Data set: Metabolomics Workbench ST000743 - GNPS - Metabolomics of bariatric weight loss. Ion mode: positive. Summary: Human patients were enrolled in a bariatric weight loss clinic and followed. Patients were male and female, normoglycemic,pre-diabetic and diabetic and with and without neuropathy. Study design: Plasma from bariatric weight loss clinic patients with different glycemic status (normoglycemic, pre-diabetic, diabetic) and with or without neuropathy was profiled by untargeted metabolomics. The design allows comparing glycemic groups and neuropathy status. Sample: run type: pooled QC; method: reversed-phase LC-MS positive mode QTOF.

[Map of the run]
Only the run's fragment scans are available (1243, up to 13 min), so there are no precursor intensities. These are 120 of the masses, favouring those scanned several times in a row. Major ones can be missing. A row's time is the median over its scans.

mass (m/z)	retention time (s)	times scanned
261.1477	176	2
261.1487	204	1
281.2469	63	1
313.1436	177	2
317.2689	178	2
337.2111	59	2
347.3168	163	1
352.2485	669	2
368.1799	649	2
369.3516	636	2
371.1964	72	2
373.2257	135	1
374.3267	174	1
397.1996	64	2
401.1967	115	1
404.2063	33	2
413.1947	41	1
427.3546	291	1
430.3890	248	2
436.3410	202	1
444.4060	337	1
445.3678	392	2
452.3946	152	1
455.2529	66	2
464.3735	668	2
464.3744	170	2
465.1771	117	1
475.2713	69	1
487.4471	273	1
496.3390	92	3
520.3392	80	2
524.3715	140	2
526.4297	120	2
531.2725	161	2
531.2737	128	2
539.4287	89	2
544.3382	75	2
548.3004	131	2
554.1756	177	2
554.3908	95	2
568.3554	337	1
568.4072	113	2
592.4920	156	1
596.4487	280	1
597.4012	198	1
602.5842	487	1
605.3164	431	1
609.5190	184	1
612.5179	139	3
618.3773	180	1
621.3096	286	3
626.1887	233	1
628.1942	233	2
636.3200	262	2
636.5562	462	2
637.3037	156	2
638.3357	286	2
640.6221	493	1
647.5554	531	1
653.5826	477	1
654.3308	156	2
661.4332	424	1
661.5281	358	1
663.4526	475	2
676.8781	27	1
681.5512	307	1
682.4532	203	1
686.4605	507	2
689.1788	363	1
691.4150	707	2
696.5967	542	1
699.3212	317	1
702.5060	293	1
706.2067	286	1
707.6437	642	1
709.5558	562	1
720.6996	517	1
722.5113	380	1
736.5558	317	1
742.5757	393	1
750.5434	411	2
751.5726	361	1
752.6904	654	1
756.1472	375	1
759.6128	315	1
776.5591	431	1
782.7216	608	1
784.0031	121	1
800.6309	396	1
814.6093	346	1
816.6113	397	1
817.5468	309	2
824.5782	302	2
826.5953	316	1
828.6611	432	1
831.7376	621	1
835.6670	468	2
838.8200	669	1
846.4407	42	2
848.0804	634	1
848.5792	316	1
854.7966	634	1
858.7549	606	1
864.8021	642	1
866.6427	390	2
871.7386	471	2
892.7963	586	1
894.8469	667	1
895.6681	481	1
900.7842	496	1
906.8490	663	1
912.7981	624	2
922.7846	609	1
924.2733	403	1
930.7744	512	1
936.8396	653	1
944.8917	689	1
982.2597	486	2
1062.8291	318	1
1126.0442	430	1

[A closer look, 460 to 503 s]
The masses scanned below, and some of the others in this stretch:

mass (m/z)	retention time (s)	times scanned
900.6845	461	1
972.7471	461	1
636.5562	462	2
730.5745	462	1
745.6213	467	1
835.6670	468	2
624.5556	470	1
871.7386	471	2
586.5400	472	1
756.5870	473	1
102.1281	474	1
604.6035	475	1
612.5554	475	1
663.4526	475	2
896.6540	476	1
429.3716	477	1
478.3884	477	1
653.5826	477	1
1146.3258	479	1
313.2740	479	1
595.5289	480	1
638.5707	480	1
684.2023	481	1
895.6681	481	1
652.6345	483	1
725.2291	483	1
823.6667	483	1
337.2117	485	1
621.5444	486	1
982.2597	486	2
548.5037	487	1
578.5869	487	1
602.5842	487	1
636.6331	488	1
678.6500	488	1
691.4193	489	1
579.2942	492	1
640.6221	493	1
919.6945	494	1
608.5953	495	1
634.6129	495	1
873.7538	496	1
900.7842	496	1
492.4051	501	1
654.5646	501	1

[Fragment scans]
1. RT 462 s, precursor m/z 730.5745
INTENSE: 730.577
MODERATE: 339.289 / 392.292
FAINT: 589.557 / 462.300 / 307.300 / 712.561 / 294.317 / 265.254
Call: A weak lead: PE O-36:2, C41H80NO7P, [M+H]+. Estimated probability 0.55.
Peak formulas, by exact mass: m/z 339.289 C21H39O3+ | m/z 392.292 C20H43NO4P+ | m/z 462.300 C23H45NO6P+ | m/z 589.557 C39H73O3+ | m/z 730.577 C41H81NO7P+ precursor

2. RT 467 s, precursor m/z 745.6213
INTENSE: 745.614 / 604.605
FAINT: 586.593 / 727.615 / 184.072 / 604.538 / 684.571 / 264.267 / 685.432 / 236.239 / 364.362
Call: Tentative formulas, best first: C42H86N2O6P+, score 0.58. Under C42H86N2O6P+: assigned ions: 727.615 C42H84N2O5P+, 604.605 C40H78NO2+, 586.593 C40H76NO+, 184.072 C5H15NO4P+. Losses from the precursor: C2H8NO4P to 604.605.

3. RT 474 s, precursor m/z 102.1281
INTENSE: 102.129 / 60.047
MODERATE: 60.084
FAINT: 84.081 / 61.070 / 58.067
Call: Tentative composition C6H16N+.

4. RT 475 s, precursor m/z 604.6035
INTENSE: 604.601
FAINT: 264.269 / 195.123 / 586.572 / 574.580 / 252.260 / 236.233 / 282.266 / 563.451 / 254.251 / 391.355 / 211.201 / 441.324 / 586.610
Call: Tentative composition C40H78NO2+.

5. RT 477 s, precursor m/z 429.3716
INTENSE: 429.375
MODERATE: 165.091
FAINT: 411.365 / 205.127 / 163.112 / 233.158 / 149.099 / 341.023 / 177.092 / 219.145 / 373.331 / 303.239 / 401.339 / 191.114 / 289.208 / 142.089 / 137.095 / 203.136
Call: The ion is C29H49O2+.

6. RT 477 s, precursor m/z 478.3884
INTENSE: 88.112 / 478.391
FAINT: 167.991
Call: Tentative composition C29H52NO4+. Estimated probability 0.85.
Peak formulas, by exact mass: m/z 88.112 C5H14N+ | m/z 478.391 C29H52NO4+ precursor

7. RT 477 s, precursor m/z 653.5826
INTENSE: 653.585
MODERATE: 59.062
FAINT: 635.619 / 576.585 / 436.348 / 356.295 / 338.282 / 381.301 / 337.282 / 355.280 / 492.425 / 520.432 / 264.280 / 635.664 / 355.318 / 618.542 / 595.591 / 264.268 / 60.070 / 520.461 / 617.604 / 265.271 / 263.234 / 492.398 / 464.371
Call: The ion is C39H77N2O5+. This ion alone may not settle the call.

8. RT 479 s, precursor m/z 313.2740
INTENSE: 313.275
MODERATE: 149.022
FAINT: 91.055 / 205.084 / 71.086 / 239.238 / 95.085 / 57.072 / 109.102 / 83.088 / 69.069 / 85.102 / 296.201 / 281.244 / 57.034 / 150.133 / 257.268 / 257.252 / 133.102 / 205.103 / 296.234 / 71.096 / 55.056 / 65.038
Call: Small ions: 109.102 C8H13+, 95.085 C7H11+, 91.055 C7H7+, 85.102 C6H13+, 71.086 C5H11+, 57.034 C3H5O+. Possible markers: 91.055 (benzyl or tropylium).

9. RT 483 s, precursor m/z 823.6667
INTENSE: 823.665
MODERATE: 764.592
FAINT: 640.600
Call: Lipid SM 41:1;O2 (C46H93N2O6P, [M+Na]+); chains and positions are not fixed. Estimated probability 0.95.
Peak formulas, by exact mass: m/z 764.592 C43H84NNaO6P+ (C3H9N lost) | m/z 823.665 C46H93N2NaO6P+ precursor

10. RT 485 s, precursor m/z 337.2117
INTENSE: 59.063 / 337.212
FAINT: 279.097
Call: Tentative composition C18H29N2O4+. Some main peaks are unassigned, so the spectrum may be mixed.

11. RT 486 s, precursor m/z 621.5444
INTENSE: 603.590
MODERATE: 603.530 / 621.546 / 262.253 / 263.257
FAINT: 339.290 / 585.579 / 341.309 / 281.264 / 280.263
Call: Tentative composition C39H73O5+. Some main peaks are unassigned, so the spectrum may be mixed.

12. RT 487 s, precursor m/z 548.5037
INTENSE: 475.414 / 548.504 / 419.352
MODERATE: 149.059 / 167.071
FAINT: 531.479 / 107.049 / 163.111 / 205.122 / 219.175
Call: Likely Irganox 1076, CCCCCCCCCCCCCCCCCCOC(=O)CCc1cc(C(C)(C)C)c(O)c(C(C)(C)C)c1 or a close isomer (C35H62O3, [M+NH4]+). Estimated probability 0.77. Class: Fatty Acyls.
Peak formulas, by exact mass: m/z 107.049 C7H7O+ | m/z 149.059 C9H9O2+ | m/z 163.111 C11H15O+ | m/z 167.071 C9H11O3+ | m/z 419.352 C27H47O3+ | m/z 475.414 C31H55O3+ (C4H11N lost) | m/z 531.479 C35H63O3+ (NH3 lost) | m/z 548.504 C35H66NO3+ precursor

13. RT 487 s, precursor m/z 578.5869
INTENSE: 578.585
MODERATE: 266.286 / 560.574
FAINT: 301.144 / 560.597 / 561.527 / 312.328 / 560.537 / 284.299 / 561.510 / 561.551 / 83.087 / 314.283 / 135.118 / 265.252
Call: The ion is C38H76NO2+. This scan alone may not settle the call.

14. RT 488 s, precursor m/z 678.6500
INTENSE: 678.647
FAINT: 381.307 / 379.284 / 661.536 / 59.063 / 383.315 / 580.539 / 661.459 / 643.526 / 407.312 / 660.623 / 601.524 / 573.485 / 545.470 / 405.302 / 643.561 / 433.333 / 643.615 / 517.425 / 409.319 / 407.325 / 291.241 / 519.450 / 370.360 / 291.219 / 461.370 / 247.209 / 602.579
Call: Losses from the precursor: H2O + NH3 to 643.615.

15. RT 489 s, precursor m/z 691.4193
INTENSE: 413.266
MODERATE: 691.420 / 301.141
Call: Tentative composition C40H60NaO8+. This scan alone may not settle the call. Estimated probability 0.83.
Peak formulas, by exact mass: m/z 301.141 C16H22NaO4+ | m/z 691.420 C40H60NaO8+ precursor

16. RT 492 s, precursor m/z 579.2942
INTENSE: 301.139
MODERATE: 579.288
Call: Tentative composition C32H44NaO8+. This scan alone may not settle the call.

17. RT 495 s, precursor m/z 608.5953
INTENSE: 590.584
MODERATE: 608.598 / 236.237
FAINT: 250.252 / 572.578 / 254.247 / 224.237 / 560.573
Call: A weak lead: Cer 39:1;O2, C39H77NO3, [M+H]+. Estimated probability 0.62.
Peak formulas, by exact mass: m/z 236.237 C16H30N+ | m/z 250.252 C17H32N+ | m/z 572.578 C39H74NO+ (2 H2O lost) | m/z 590.584 C39H76NO2+ (H2O lost) | m/z 608.598 C39H78NO3+ precursor

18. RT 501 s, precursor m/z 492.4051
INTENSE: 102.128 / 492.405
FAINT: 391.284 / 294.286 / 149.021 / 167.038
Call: Tentative composition C30H54NO4+. Estimated probability 0.81.
Peak formulas, by exact mass: m/z 391.284 C24H39O4+ | m/z 492.405 C30H54NO4+ precursor

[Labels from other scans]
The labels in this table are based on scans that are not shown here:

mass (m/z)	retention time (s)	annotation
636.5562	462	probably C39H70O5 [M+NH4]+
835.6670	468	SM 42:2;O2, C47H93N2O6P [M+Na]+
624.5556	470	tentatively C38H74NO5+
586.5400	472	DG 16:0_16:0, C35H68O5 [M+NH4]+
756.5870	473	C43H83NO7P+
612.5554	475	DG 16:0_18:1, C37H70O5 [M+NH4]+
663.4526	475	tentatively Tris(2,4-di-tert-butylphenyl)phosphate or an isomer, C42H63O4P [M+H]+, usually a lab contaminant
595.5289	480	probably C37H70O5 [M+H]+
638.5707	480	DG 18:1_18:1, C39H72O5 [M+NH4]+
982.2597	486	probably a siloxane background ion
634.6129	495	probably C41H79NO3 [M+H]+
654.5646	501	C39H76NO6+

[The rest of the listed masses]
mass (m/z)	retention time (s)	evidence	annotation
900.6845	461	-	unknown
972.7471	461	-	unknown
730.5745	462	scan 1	tentatively PE O-36:2, C41H80NO7P [M+H]+
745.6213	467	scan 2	unknown
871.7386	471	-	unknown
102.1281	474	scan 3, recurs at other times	tentatively C6H16N+ (perhaps background, or a peak's tail)
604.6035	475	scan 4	tentatively C40H78NO2+
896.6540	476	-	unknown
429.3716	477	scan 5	probably C29H49O2+
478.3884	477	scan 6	tentatively C29H52NO4+
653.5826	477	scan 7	probably C39H77N2O5+
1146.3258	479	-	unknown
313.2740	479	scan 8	unknown
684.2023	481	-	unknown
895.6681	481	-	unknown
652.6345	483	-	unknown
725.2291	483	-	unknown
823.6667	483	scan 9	SM 41:1;O2, C46H93N2O6P [M+Na]+
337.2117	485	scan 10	tentatively C18H29N2O4+ (the spectrum may be mixed)
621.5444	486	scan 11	tentatively C39H73O5+ (the spectrum may be mixed)
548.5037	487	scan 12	likely Irganox 1076 or an isomer, C35H62O3 [M+NH4]+, usually a lab contaminant
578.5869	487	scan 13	probably C38H76NO2+
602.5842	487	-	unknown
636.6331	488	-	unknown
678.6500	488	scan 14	unknown
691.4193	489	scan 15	tentatively C40H60NaO8+
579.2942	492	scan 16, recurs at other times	tentatively C32H44NaO8+ (perhaps background, or a peak's tail)
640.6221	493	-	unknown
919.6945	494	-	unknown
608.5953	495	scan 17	tentatively Cer 39:1;O2, C39H77NO3 [M+H]+
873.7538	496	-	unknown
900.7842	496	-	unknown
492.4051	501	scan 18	tentatively C30H54NO4+